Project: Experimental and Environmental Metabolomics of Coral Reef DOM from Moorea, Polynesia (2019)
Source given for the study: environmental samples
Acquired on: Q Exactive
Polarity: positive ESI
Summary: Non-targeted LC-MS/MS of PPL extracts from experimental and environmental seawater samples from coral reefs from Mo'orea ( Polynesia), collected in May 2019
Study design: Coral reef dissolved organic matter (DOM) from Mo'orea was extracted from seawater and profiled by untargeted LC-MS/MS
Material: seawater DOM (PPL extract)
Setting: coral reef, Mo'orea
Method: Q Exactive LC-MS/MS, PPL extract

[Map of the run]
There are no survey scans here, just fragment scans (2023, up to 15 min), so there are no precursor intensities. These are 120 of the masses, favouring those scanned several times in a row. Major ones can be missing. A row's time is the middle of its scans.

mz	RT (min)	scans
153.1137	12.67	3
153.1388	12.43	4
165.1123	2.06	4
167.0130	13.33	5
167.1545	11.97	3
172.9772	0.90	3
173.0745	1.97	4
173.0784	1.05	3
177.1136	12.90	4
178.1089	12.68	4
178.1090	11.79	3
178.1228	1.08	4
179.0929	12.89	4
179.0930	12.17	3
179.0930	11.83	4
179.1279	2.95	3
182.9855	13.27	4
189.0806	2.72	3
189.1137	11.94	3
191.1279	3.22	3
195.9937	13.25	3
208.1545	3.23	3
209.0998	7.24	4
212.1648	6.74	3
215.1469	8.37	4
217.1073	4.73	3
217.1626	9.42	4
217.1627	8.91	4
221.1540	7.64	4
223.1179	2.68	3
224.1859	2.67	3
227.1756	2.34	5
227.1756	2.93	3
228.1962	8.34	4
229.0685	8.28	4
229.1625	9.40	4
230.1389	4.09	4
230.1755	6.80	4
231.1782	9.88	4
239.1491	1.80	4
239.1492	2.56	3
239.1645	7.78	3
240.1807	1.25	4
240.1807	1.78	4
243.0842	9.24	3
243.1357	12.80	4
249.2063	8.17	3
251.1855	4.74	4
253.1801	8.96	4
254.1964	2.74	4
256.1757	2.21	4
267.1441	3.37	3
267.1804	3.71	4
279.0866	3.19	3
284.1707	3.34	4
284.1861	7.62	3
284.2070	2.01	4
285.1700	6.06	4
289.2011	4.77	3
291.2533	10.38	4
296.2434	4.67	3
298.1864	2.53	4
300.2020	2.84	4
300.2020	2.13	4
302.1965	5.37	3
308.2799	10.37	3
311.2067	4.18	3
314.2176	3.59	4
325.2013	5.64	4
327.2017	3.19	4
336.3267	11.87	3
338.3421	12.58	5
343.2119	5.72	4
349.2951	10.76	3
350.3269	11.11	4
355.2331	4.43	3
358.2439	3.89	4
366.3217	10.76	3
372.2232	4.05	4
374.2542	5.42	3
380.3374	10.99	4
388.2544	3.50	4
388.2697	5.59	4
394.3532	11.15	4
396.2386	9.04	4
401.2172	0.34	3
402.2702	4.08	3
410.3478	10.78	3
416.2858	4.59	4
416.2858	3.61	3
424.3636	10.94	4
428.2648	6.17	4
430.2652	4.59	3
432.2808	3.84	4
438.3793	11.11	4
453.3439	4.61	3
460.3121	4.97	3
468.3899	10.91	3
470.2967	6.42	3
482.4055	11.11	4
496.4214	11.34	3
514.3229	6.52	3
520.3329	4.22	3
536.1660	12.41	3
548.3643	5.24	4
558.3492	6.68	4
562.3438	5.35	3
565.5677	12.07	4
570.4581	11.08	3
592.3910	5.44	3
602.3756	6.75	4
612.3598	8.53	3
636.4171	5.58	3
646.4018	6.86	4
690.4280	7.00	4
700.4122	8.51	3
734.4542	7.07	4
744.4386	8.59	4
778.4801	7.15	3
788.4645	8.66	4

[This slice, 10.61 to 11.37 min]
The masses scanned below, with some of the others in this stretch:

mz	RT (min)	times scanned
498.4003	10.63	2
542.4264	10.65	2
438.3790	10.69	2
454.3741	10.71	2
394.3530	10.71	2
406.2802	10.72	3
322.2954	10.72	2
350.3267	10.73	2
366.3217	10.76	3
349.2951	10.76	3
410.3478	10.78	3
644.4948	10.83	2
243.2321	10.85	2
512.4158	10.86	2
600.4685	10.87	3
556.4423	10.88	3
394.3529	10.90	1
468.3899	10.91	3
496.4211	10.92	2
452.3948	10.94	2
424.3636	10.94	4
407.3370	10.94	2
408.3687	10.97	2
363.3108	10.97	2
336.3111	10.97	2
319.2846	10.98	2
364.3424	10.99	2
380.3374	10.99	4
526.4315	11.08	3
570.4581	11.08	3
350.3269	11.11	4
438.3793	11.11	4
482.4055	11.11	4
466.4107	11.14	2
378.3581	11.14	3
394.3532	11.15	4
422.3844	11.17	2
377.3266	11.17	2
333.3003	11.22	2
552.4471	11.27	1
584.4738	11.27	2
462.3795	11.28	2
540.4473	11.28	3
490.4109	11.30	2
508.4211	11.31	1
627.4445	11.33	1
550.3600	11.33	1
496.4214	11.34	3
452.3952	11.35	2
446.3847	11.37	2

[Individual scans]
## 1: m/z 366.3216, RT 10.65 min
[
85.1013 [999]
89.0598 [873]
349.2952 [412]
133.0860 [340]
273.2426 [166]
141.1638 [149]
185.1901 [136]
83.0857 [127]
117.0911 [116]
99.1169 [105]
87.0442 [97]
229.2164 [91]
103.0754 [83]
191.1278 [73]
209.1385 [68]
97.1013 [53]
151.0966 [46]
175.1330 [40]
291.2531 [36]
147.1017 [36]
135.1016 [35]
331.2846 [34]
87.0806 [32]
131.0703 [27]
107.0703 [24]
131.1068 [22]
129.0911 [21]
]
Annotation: C19H44NO5+; most likely C19H40O5 as [M+NH4]+. No structure assigned. (p = 0.99). Likely class: Organooxygen compounds.
Peak formulas, by exact mass: m/z 83.0857 C6H11+; m/z 85.1013 C6H13+; m/z 87.0442 C4H7O2+; m/z 97.1013 C7H13+; m/z 99.1169 C7H15+; m/z 103.0754 C5H11O2+; m/z 117.0911 C6H13O2+; m/z 141.1638 C10H21+; m/z 151.0966 C6H15O4+; m/z 185.1901 C12H25O+; m/z 191.1278 C9H19O4+; m/z 209.1385 C9H21O5+; m/z 273.2426 C16H33O3+; m/z 349.2952 C19H41O5+

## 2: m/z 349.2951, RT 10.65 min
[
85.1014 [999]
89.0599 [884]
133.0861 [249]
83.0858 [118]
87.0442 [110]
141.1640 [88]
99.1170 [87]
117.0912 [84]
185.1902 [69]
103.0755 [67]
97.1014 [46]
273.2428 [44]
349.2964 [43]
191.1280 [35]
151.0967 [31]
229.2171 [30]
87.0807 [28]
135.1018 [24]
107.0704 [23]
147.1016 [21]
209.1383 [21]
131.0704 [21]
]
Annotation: Appears at about the same time as scan 1, and the two masses fit one molecule, C19H40O5, as [M+NH4]+ there and [M+H]+ here. That would make the ion C19H41O5+.
Peak formulas, by exact mass: m/z 83.0858 C6H11+; m/z 85.1014 C6H13+; m/z 87.0442 C4H7O2+; m/z 97.1014 C7H13+; m/z 99.1170 C7H15+; m/z 103.0755 C5H11O2+; m/z 117.0912 C6H13O2+; m/z 141.1640 C10H21+; m/z 185.1902 C12H25O+; m/z 273.2428 C16H33O3+; m/z 349.2964 precursor

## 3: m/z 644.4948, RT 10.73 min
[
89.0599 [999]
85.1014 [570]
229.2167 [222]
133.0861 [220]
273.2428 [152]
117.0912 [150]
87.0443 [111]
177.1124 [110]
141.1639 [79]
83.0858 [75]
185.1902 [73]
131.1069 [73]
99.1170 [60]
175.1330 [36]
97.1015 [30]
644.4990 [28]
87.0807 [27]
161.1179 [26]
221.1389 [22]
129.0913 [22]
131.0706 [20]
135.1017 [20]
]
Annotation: [M+NH4]+ of C32H66O11; a weak lead is CCCCCCCCCCCCOCCOCCOCCOCCOCCOCCOCCOCCOCCOCCO or something close to it. (p = 0.52). Likely class: Organooxygen compounds.
Peak formulas, by exact mass: m/z 83.0858 C6H11+; m/z 85.1014 C6H13+; m/z 87.0443 C4H7O2+; m/z 89.0599 C4H9O2+; m/z 99.1170 C7H15+; m/z 117.0912 C6H13O2+; m/z 131.1069 C7H15O2+; m/z 133.0861 C6H13O3+; m/z 141.1639 C10H21+; m/z 177.1124 C8H17O4+; m/z 185.1902 C12H25O+; m/z 229.2167 C14H29O2+; m/z 273.2428 C16H33O3+; m/z 644.4990 precursor

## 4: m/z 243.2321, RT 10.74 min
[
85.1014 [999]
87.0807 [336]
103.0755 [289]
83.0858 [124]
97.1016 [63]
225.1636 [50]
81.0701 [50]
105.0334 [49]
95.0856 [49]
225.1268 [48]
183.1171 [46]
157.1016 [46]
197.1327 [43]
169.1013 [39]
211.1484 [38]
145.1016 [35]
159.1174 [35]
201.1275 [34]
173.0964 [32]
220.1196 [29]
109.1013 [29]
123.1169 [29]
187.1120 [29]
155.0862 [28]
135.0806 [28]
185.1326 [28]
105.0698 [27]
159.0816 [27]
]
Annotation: C15H31O2+; most likely C15H30O2 as [M+H]+. No structure assigned. (p = 0.73).
Peak formulas, by exact mass: m/z 81.0701 C6H9+; m/z 83.0858 C6H11+; m/z 85.1014 C6H13+; m/z 87.0807 C5H11O+; m/z 95.0856 C7H11+; m/z 97.1016 C7H13+; m/z 103.0755 C5H11O2+

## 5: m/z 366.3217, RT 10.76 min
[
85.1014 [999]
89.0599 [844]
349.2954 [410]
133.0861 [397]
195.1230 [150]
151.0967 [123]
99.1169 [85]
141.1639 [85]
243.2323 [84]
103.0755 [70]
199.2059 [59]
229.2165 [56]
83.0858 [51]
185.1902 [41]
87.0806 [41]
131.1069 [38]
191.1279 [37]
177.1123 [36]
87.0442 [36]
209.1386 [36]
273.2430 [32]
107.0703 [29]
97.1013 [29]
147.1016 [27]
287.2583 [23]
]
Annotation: C19H44NO5+; most likely C19H40O5 as [M+NH4]+. No structure assigned. (p = 0.99). Likely class: Organooxygen compounds.
Peak formulas, by exact mass: m/z 83.0858 C6H11+; m/z 85.1014 C6H13+; m/z 87.0806 C5H11O+; m/z 99.1169 C7H15+; m/z 103.0755 C5H11O2+; m/z 141.1639 C10H21+; m/z 151.0967 C6H15O4+; m/z 185.1902 C12H25O+; m/z 195.1230 C8H19O5+; m/z 199.2059 C13H27O+; m/z 349.2954 C19H41O5+

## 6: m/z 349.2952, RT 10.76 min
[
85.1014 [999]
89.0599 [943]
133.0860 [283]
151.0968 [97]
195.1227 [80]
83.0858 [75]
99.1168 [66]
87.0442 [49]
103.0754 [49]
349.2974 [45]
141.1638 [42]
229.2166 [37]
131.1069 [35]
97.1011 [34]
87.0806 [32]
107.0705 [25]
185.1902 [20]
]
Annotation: Comes out with scan 1, and the two masses fit one molecule, C19H40O5, as [M+NH4]+ there and [M+H]+ here. That would make the ion C19H41O5+.
Peak formulas, by exact mass: m/z 83.0858 C6H11+; m/z 85.1014 C6H13+; m/z 87.0442 C4H7O2+; m/z 99.1168 C7H15+; m/z 103.0754 C5H11O2+; m/z 141.1638 C10H21+; m/z 151.0968 C6H15O4+; m/z 195.1227 C8H19O5+; m/z 349.2974 precursor

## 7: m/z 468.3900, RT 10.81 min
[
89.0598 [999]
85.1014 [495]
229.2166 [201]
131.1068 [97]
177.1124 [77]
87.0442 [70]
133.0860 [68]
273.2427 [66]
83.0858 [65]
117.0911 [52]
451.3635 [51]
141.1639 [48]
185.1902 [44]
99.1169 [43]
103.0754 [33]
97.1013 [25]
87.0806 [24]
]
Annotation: C24H54NO7+; most likely C24H50O7 as [M+NH4]+. No structure assigned. (p = 0.99). Likely class: Organooxygen compounds.
Peak formulas, by exact mass: m/z 83.0858 C6H11+; m/z 85.1014 C6H13+; m/z 87.0442 C4H7O2+; m/z 99.1169 C7H15+; m/z 117.0911 C6H13O2+; m/z 131.1068 C7H15O2+; m/z 141.1639 C10H21+; m/z 185.1902 C12H25O+; m/z 229.2166 C14H29O2+; m/z 451.3635 C24H51O7+

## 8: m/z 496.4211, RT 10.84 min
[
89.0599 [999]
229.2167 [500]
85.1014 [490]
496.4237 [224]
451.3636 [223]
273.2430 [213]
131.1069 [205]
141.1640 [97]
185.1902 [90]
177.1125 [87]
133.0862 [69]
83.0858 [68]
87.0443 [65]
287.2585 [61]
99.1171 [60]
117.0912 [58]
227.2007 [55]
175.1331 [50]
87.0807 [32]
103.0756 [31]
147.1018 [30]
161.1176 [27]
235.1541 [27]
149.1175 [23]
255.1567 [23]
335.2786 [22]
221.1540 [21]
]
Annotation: C26H58NO7+; most likely C26H54O7 as [M+NH4]+. No structure assigned. (p = 0.96). Likely class: Organooxygen compounds.
Peak formulas, by exact mass: m/z 83.0858 C6H11+; m/z 85.1014 C6H13+; m/z 87.0443 C4H7O2+; m/z 99.1171 C7H15+; m/z 117.0912 C6H13O2+; m/z 131.1069 C7H15O2+; m/z 141.1640 C10H21+; m/z 175.1331 C9H19O3+; m/z 185.1902 C12H25O+; m/z 227.2007 C14H27O2+; m/z 229.2167 C14H29O2+; m/z 451.3636 C24H51O7+; m/z 496.4237 precursor

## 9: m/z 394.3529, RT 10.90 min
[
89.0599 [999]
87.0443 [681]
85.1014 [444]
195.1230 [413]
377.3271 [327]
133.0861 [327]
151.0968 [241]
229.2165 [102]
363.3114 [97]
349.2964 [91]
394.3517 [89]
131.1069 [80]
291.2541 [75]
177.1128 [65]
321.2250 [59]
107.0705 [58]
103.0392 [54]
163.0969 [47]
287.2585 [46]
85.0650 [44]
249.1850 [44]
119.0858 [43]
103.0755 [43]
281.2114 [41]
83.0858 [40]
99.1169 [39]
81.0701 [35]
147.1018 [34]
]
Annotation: C21H48NO5+; most likely C21H44O5 as [M+NH4]+. No structure assigned. (p = 0.96). Likely class: Organooxygen compounds.
Structure candidates for C21H44O5 [M+NH4]+, most likely first: 2-[2-[2-(2-tridecoxyethoxy)ethoxy]ethoxy]ethanol, CCCCCCCCCCCCCOCCOCCOCCOCCO (39%); 2-[2-[2-[2-(11-methyldodecoxy)ethoxy]ethoxy]ethoxy]ethanol, CC(C)CCCCCCCCCCOCCOCCOCCOCCO (11%); CCCCCCCCCC(C)CCOCCOCCOCCOCCO (in silico) (3%); something else (47%)
Peak formulas, by exact mass: m/z 83.0858 C6H11+; m/z 85.0650 C5H9O+; m/z 85.1014 C6H13+; m/z 87.0443 C4H7O2+; m/z 103.0392 C4H7O3+; m/z 103.0755 C5H11O2+; m/z 107.0705 C4H11O3+; m/z 119.0858 C9H11+; m/z 131.1069 C7H15O2+; m/z 151.0968 C6H15O4+; m/z 163.0969 C7H15O4+; m/z 195.1230 C8H19O5+; m/z 291.2541 C16H35O4+; m/z 349.2964 C19H41O5+; m/z 363.3114 C20H43O5+; m/z 377.3271 C21H45O5+; m/z 394.3517 precursor

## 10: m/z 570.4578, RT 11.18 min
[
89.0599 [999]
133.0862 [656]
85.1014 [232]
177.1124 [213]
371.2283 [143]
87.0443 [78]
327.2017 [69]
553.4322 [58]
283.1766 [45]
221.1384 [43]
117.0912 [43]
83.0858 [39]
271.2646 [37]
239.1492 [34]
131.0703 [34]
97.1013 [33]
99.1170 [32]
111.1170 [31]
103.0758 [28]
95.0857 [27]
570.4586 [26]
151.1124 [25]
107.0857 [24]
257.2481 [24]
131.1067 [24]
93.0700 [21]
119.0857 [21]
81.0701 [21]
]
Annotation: Level 3: related to the [M+NH4]+ ion of Polidocanol, CCCCCCCCCCCCOCCOCCOCCOCCOCCOCCOCCOCCOCCO, with -CH2O (-30.0106 Da). 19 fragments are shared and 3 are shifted. Likely C29H60O9, observed as [M+NH4]+. The link is tentative.
Peak formulas, by exact mass: m/z 83.0858 C6H11+; m/z 85.1014 C6H13+; m/z 87.0443 C4H7O2+; m/z 89.0599 C4H9O2+; m/z 97.1013 C7H13+; m/z 99.1170 C7H15+; m/z 103.0758 C5H11O2+; m/z 111.1170 C8H15+; m/z 117.0912 C6H13O2+; m/z 131.0703 C6H11O3+; m/z 131.1067 C7H15O2+; m/z 133.0862 C6H13O3+; m/z 177.1124 C8H17O4+; m/z 221.1384 C10H21O5+; m/z 239.1492 C10H23O6+; m/z 257.2481 C16H33O2+; m/z 327.2017 C14H31O8+; m/z 371.2283 C16H35O9+; m/z 553.4322 C29H61O9+; m/z 570.4586 precursor

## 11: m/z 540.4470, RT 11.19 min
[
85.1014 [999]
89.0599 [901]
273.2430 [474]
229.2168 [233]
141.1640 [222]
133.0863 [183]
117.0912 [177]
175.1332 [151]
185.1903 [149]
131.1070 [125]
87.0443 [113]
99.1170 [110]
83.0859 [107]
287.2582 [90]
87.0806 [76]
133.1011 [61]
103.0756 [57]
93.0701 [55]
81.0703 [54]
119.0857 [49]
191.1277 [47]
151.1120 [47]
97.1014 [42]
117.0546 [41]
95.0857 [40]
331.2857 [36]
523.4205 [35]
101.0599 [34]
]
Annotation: C28H62NO8+; most likely C28H58O8 as [M+NH4]+. No structure assigned. (p = 0.96). Likely class: Organooxygen compounds.
Peak formulas, by exact mass: m/z 81.0703 C6H9+; m/z 83.0859 C6H11+; m/z 85.1014 C6H13+; m/z 87.0443 C4H7O2+; m/z 87.0806 C5H11O+; m/z 93.0701 C7H9+; m/z 95.0857 C7H11+; m/z 97.1014 C7H13+; m/z 99.1170 C7H15+; m/z 103.0756 C5H11O2+; m/z 117.0546 C5H9O3+; m/z 117.0912 C6H13O2+; m/z 119.0857 C9H11+; m/z 131.1070 C7H15O2+; m/z 133.1011 C10H13+; m/z 141.1640 C10H21+; m/z 151.1120 C10H15O+; m/z 175.1332 C9H19O3+; m/z 185.1903 C12H25O+; m/z 191.1277 C9H19O4+; m/z 229.2168 C14H29O2+; m/z 273.2430 C16H33O3+; m/z 287.2582 C17H35O3+

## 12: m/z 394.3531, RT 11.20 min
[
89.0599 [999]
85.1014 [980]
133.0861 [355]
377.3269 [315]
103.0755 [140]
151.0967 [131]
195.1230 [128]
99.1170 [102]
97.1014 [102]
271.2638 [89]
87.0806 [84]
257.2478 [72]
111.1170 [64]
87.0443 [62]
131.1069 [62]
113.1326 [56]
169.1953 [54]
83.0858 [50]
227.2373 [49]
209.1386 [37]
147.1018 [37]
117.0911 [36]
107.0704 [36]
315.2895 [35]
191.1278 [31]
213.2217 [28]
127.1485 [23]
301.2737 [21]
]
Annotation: C21H48NO5+; most likely C21H44O5 as [M+NH4]+. No structure assigned. (p = 0.98). Likely class: Organooxygen compounds.
Structure candidates for C21H44O5 [M+NH4]+, most likely first: 2-[2-[2-(2-tridecoxyethoxy)ethoxy]ethoxy]ethanol, CCCCCCCCCCCCCOCCOCCOCCOCCO (27%); CCCCCCCCCCCCOCCCOCCOCCOCCO (in silico) (4%); something else (69%)
Peak formulas, by exact mass: m/z 83.0858 C6H11+; m/z 85.1014 C6H13+; m/z 87.0443 C4H7O2+; m/z 87.0806 C5H11O+; m/z 97.1014 C7H13+; m/z 99.1170 C7H15+; m/z 103.0755 C5H11O2+; m/z 111.1170 C8H15+; m/z 113.1326 C8H17+; m/z 131.1069 C7H15O2+; m/z 151.0967 C6H15O4+; m/z 169.1953 C12H25+; m/z 195.1230 C8H19O5+; m/z 377.3269 C21H45O5+

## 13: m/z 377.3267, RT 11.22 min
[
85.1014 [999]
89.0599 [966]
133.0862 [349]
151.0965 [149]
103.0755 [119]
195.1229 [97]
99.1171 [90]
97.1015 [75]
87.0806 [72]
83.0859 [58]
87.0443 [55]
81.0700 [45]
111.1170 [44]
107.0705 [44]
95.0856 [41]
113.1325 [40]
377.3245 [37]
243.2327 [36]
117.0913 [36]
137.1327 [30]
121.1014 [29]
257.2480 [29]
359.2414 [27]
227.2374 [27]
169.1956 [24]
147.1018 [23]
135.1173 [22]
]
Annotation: Appears at about the same time as scan 12, and the two masses fit one molecule, C21H44O5, as [M+NH4]+ there and [M+H]+ here. So this ion is probably C21H45O5+.
Peak formulas, by exact mass: m/z 81.0700 C6H9+; m/z 83.0859 C6H11+; m/z 85.1014 C6H13+; m/z 87.0443 C4H7O2+; m/z 87.0806 C5H11O+; m/z 95.0856 C7H11+; m/z 97.1015 C7H13+; m/z 99.1171 C7H15+; m/z 103.0755 C5H11O2+; m/z 107.0705 C4H11O3+; m/z 111.1170 C8H15+; m/z 113.1325 C8H17+; m/z 151.0965 C6H15O4+; m/z 195.1229 C8H19O5+; m/z 377.3245 precursor

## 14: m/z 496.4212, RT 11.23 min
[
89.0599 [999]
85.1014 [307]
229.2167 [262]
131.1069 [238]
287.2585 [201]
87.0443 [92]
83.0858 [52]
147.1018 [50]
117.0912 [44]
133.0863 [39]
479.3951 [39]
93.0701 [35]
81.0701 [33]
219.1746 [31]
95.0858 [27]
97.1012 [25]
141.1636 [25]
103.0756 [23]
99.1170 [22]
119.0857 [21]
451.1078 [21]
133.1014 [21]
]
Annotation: C26H58NO7+; most likely C26H54O7 as [M+NH4]+. No structure assigned. (p = 0.99). Likely class: Organooxygen compounds.
Peak formulas, by exact mass: m/z 83.0858 C6H11+; m/z 85.1014 C6H13+; m/z 87.0443 C4H7O2+; m/z 117.0912 C6H13O2+; m/z 131.1069 C7H15O2+; m/z 147.1018 C7H15O3+; m/z 229.2167 C14H29O2+

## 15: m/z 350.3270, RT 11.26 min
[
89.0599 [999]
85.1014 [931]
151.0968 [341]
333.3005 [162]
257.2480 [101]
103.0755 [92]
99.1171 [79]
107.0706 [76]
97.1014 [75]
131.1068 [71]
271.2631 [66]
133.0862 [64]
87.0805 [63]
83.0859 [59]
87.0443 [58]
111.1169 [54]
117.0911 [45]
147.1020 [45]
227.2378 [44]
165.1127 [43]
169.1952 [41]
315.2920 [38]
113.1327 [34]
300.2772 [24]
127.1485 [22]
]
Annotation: C19H44NO4+; most likely C19H40O4 as [M+NH4]+. No structure assigned. (p = 0.96). Likely class: Organooxygen compounds.
Structure candidates for C19H40O4 [M+NH4]+, most likely first: 2-[2-(2-tridecoxyethoxy)ethoxy]ethanol, CCCCCCCCCCCCCOCCOCCOCCO (46%); 2-[2-[2-(11-methyldodecoxy)ethoxy]ethoxy]ethanol, CC(C)CCCCCCCCCCOCCOCCOCCO (5%); CCCCCCCCCCCCOCCCOCCOCCO (in silico) (3%); something else (46%)
Peak formulas, by exact mass: m/z 83.0859 C6H11+; m/z 85.1014 C6H13+; m/z 87.0443 C4H7O2+; m/z 87.0805 C5H11O+; m/z 97.1014 C7H13+; m/z 99.1171 C7H15+; m/z 103.0755 C5H11O2+; m/z 107.0706 C4H11O3+; m/z 111.1169 C8H15+; m/z 117.0911 C6H13O2+; m/z 131.1068 C7H15O2+; m/z 147.1020 C7H15O3+; m/z 151.0968 C6H15O4+; m/z 165.1127 C7H17O4+; m/z 169.1952 C12H25+; m/z 257.2480 C16H33O2+; m/z 271.2631 C17H35O2+; m/z 333.3005 C19H41O4+

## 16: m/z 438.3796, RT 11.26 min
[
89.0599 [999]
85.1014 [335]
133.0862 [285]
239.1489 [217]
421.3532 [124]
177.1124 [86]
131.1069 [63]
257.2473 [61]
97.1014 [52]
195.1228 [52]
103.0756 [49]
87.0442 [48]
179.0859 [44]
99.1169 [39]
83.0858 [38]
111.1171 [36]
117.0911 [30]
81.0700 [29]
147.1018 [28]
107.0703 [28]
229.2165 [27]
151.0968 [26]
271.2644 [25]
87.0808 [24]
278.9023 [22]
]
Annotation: C23H52NO6+; most likely C23H48O6 as [M+NH4]+. No structure assigned. (p = 0.96). Likely class: Organooxygen compounds.
Peak formulas, by exact mass: m/z 85.1014 C6H13+; m/z 87.0442 C4H7O2+; m/z 97.1014 C7H13+; m/z 103.0756 C5H11O2+; m/z 131.1069 C7H15O2+; m/z 195.1228 C8H19O5+; m/z 239.1489 C10H23O6+; m/z 421.3532 C23H49O6+

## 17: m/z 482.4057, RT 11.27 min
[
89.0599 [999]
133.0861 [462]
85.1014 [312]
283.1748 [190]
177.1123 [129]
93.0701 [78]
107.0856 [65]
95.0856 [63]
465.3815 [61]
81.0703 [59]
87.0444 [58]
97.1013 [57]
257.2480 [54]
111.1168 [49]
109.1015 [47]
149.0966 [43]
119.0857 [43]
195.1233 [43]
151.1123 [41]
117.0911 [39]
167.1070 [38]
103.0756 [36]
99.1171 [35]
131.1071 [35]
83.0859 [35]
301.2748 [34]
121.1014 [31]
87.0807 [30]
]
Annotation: C25H56NO7+; most likely C25H52O7 as [M+NH4]+. No structure assigned. (p = 0.94). Likely class: Organooxygen compounds.
Peak formulas, by exact mass: m/z 81.0703 C6H9+; m/z 85.1014 C6H13+; m/z 87.0444 C4H7O2+; m/z 93.0701 C7H9+; m/z 95.0856 C7H11+; m/z 97.1013 C7H13+; m/z 107.0856 C8H11+; m/z 109.1015 C8H13+; m/z 111.1168 C8H15+; m/z 119.0857 C9H11+; m/z 149.0966 C10H13O+; m/z 151.1123 C10H15O+; m/z 195.1233 C8H19O5+; m/z 257.2480 C16H33O2+; m/z 283.1748 C12H27O7+

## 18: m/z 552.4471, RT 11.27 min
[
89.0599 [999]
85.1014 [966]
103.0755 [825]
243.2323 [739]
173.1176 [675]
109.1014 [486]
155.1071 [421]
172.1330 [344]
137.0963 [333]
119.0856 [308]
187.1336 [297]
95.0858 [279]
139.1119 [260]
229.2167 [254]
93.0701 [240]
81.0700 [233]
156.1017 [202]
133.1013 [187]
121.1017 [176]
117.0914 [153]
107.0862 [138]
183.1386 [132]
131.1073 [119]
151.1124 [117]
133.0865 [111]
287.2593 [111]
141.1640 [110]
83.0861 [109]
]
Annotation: Best ion formula, uncertain: C29H62NO8+. Another ion of the same compound would help confirm this. (p = 0.81).
Peak formulas, by exact mass: m/z 81.0700 C6H9+; m/z 83.0861 C6H11+; m/z 85.1014 C6H13+; m/z 93.0701 C7H9+; m/z 95.0858 C7H11+; m/z 103.0755 C5H11O2+; m/z 107.0862 C8H11+; m/z 109.1014 C8H13+; m/z 117.0914 C6H13O2+; m/z 119.0856 C9H11+; m/z 121.1017 C9H13+; m/z 131.1073 C7H15O2+; m/z 133.1013 C10H13+; m/z 137.0963 C9H13O+; m/z 139.1119 C9H15O+; m/z 141.1640 C10H21+; m/z 151.1124 C10H15O+; m/z 155.1071 C9H15O2+; m/z 156.1017 C8H14NO2+; m/z 172.1330 C9H18NO2+; m/z 173.1176 C9H17O3+; m/z 183.1386 C11H19O2+; m/z 187.1336 C10H19O3+; m/z 229.2167 C14H29O2+; m/z 243.2323 C15H31O2+; m/z 287.2593 C17H35O3+

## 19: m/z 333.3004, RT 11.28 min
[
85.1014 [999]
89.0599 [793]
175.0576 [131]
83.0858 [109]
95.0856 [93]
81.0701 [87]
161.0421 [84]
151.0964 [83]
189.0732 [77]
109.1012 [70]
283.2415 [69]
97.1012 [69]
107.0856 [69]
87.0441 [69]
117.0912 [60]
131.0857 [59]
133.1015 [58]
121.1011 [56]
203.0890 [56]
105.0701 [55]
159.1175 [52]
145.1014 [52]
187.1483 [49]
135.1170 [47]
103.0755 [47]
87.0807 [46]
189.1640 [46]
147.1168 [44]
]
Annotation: C19H41O4+; most likely C19H40O4 as [M+H]+. No structure assigned. (p = 0.97). Likely class: Organooxygen compounds.
Structure candidates for C19H40O4 [M+H]+, most likely first: 2-[2-(2-tridecoxyethoxy)ethoxy]ethanol, CCCCCCCCCCCCCOCCOCCOCCO (22%); something else (78%)
Peak formulas, by exact mass: m/z 81.0701 C6H9+; m/z 83.0858 C6H11+; m/z 85.1014 C6H13+; m/z 87.0441 C4H7O2+; m/z 87.0807 C5H11O+; m/z 95.0856 C7H11+; m/z 97.1012 C7H13+; m/z 103.0755 C5H11O2+; m/z 105.0701 C8H9+; m/z 107.0856 C8H11+; m/z 109.1012 C8H13+; m/z 117.0912 C6H13O2+; m/z 121.1011 C9H13+; m/z 133.1015 C10H13+; m/z 135.1170 C10H15+; m/z 147.1168 C11H15+; m/z 151.0964 C6H15O4+

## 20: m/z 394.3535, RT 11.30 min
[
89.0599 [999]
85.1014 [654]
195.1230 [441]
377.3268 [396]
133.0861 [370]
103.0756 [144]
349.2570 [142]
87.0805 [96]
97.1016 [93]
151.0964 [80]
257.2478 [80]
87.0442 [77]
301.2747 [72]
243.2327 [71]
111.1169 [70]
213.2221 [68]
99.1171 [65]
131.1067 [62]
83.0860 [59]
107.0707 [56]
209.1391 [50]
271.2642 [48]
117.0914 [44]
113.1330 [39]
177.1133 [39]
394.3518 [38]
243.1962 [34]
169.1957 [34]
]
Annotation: C21H48NO5+; most likely C21H44O5 as [M+NH4]+. No structure assigned. (p = 0.98). Likely class: Organooxygen compounds.
Structure candidates for C21H44O5 [M+NH4]+, most likely first: 2-[2-[2-(2-tridecoxyethoxy)ethoxy]ethoxy]ethanol, CCCCCCCCCCCCCOCCOCCOCCOCCO (27%); CCCCCCCCCCCCOCCCOCCOCCOCCO (in silico) (4%); something else (69%)
Peak formulas, by exact mass: m/z 83.0860 C6H11+; m/z 85.1014 C6H13+; m/z 87.0442 C4H7O2+; m/z 87.0805 C5H11O+; m/z 97.1016 C7H13+; m/z 99.1171 C7H15+; m/z 103.0756 C5H11O2+; m/z 107.0707 C4H11O3+; m/z 111.1169 C8H15+; m/z 117.0914 C6H13O2+; m/z 131.1067 C7H15O2+; m/z 151.0964 C6H15O4+; m/z 195.1230 C8H19O5+; m/z 209.1391 C9H21O5+; m/z 213.2221 C14H29O+; m/z 301.2747 C18H37O3+; m/z 377.3268 C21H45O5+; m/z 394.3518 precursor

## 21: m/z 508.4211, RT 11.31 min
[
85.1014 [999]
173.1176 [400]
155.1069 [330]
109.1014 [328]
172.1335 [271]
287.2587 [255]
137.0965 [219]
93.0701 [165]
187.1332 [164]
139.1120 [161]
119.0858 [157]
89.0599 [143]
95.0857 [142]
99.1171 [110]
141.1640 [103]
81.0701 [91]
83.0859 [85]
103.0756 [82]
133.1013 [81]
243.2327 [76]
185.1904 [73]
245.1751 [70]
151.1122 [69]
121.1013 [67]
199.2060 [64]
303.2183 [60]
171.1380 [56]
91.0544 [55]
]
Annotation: The ion is C27H58NO7+. (p = 0.96).
Peak formulas, by exact mass: m/z 81.0701 C6H9+; m/z 83.0859 C6H11+; m/z 85.1014 C6H13+; m/z 91.0544 C7H7+; m/z 93.0701 C7H9+; m/z 95.0857 C7H11+; m/z 99.1171 C7H15+; m/z 103.0756 C5H11O2+; m/z 109.1014 C8H13+; m/z 119.0858 C9H11+; m/z 121.1013 C9H13+; m/z 133.1013 C10H13+; m/z 137.0965 C9H13O+; m/z 139.1120 C9H15O+; m/z 141.1640 C10H21+; m/z 151.1122 C10H15O+; m/z 155.1069 C9H15O2+; m/z 171.1380 C10H19O2+; m/z 172.1335 C9H18NO2+; m/z 173.1176 C9H17O3+; m/z 185.1904 C12H25O+; m/z 187.1332 C10H19O3+; m/z 199.2060 C13H27O+; m/z 243.2327 C15H31O2+; m/z 245.1751 C13H25O4+; m/z 287.2587 C17H35O3+

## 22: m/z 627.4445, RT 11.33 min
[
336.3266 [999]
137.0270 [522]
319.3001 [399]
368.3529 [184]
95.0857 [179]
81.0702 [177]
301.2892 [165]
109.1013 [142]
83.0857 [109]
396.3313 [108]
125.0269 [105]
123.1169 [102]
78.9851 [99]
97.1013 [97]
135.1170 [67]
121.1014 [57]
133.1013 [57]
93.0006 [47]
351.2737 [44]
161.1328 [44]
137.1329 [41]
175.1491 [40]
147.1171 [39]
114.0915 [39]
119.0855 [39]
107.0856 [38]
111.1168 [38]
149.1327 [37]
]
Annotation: Fragments with one fitting formula: 135.1170 C10H15+, 133.1013 C10H13+, 123.1169 C9H15+, 121.1014 C9H13+, 109.1013 C8H13+, 97.1013 C7H13+, 95.0857 C7H11+, 83.0857 C6H11+, 81.0702 C6H9+.

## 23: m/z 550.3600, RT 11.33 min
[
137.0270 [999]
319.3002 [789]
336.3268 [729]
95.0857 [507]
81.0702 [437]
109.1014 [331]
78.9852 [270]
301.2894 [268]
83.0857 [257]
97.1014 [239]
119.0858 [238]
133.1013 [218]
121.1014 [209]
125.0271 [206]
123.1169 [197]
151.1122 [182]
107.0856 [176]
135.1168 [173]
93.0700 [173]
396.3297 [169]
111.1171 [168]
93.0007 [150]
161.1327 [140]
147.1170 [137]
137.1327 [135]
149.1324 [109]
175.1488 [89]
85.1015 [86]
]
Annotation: Ranked ion formulas (unconfirmed): C28H56NO5S2+ 0.21. Fragments with one fitting formula: 161.1327 C12H17+, 151.1122 C10H15O+, 149.1324 C11H17+, 147.1170 C11H15+, 137.1327 C10H17+, 135.1168 C10H15+, 133.1013 C10H13+, 123.1169 C9H15+, 121.1014 C9H13+, 119.0858 C9H11+, 111.1171 C8H15+, 109.1014 C8H13+, 107.0856 C8H11+, 97.1014 C7H13+, 95.0857 C7H11+, 93.0700 C7H9+, 85.1015 C6H13+, 83.0857 C6H11+, 81.0702 C6H9+.

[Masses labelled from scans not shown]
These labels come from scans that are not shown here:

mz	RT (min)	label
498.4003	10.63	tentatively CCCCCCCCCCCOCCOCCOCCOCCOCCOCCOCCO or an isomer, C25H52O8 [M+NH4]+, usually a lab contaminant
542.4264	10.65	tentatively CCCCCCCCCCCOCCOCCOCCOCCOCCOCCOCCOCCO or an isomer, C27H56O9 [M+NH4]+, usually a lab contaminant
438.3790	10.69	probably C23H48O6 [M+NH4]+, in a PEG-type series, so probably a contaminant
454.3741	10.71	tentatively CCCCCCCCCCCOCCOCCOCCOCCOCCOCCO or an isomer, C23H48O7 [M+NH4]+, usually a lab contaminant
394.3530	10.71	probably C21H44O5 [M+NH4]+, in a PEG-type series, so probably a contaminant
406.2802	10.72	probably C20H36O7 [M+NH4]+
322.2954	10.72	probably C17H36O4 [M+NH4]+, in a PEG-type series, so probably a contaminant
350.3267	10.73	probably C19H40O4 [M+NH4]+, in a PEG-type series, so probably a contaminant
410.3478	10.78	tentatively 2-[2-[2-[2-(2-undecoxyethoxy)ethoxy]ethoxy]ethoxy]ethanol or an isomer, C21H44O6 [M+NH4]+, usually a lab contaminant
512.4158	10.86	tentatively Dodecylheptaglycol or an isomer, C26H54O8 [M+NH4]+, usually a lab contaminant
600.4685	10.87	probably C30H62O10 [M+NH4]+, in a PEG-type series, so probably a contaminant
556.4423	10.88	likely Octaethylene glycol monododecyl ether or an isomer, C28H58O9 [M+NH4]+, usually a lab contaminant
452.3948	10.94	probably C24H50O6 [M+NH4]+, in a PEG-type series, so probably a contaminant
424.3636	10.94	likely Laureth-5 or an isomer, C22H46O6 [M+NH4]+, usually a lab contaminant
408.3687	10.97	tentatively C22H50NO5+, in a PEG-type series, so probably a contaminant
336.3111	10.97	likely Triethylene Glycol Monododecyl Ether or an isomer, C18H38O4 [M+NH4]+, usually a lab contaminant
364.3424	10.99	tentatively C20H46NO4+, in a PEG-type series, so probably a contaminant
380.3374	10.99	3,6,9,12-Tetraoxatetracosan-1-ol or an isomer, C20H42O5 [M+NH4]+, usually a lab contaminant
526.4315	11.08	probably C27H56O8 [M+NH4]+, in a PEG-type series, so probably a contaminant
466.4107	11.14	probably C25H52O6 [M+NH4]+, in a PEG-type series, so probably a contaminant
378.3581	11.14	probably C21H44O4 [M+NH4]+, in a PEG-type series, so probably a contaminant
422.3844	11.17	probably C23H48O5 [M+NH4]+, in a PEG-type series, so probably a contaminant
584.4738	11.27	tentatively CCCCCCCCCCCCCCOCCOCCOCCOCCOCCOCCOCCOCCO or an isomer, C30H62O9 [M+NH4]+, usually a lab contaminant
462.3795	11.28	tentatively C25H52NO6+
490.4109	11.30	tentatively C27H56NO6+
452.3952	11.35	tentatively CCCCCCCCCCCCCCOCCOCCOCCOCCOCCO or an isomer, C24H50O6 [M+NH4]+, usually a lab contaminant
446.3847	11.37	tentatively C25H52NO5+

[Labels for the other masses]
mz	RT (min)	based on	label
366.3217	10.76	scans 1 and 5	probably C19H40O5 [M+NH4]+, in a PEG-type series, so probably a contaminant
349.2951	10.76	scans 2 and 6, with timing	probably [M+H]+ of the molecule that gives 366.3217 (C19H40O5), in a PEG-type series, so probably a contaminant
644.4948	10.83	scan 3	tentatively CCCCCCCCCCCCOCCOCCOCCOCCOCCOCCOCCOCCOCCOCCO or an isomer, C32H66O11 [M+NH4]+, usually a lab contaminant
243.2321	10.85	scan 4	probably C15H30O2 [M+H]+
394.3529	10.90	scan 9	probably C21H44O5 [M+NH4]+, in a PEG-type series, so probably a contaminant
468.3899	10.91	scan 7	probably C24H50O7 [M+NH4]+, in a PEG-type series, so probably a contaminant
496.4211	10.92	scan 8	probably C26H54O7 [M+NH4]+, in a PEG-type series, so probably a contaminant
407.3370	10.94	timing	probably [M+H]+ of the molecule that gives 424.3636 (likely Laureth-5 or an isomer), usually a lab contaminant
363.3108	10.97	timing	probably [M+H]+ of the molecule that gives 380.3374 (3,6,9,12-Tetraoxatetracosan-1-ol or an isomer), usually a lab contaminant
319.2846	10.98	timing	probably [M+H]+ of the molecule that gives 336.3111 (likely Triethylene Glycol Monododecyl Ether or an isomer), usually a lab contaminant
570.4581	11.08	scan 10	probably C29H60O9 [M+NH4]+, in a PEG-type series, so probably a contaminant
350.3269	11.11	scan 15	probably C19H40O4 [M+NH4]+, in a PEG-type series, so probably a contaminant
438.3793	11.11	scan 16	probably C23H48O6 [M+NH4]+, in a PEG-type series, so probably a contaminant
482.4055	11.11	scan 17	probably C25H52O7 [M+NH4]+, in a PEG-type series, so probably a contaminant
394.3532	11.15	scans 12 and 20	probably C21H44O5 [M+NH4]+, in a PEG-type series, so probably a contaminant
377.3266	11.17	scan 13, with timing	probably [M+H]+ of the molecule that gives 394.3532 (C21H44O5), in a PEG-type series, so probably a contaminant
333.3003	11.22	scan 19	probably C19H40O4 [M+H]+
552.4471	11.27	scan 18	tentatively C29H62NO8+
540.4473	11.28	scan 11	probably C28H58O8 [M+NH4]+, in a PEG-type series, so probably a contaminant
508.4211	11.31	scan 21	C27H58NO7+
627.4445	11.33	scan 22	unassigned
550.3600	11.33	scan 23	unassigned
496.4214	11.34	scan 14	probably C26H54O7 [M+NH4]+, in a PEG-type series, so probably a contaminant

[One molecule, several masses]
- At 10.76 min, 2 masses probably come from one molecule, C19H40O5, in a PEG-type series, so probably a contaminant: 366.3217 [M+NH4]+ and 349.2951 [M+H]+.
- At 10.94 min, 2 masses probably come from one molecule, likely Laureth-5 or an isomer (C22H46O6), usually a lab contaminant: 424.3636 [M+NH4]+ and 407.3370 [M+H]+.
- At 10.97 min, 2 masses probably come from one molecule, likely Triethylene Glycol Monododecyl Ether or an isomer (C18H38O4), usually a lab contaminant: 336.3111 [M+NH4]+ and 319.2846 [M+H]+.
- At 10.99 min, 2 masses probably come from one molecule, 3,6,9,12-Tetraoxatetracosan-1-ol or an isomer (C20H42O5), usually a lab contaminant: 380.3374 [M+NH4]+ and 363.3108 [M+H]+.
- At 11.15 min, 2 masses probably come from one molecule, C21H44O5, in a PEG-type series, so probably a contaminant: 394.3532 [M+NH4]+ and 377.3266 [M+H]+.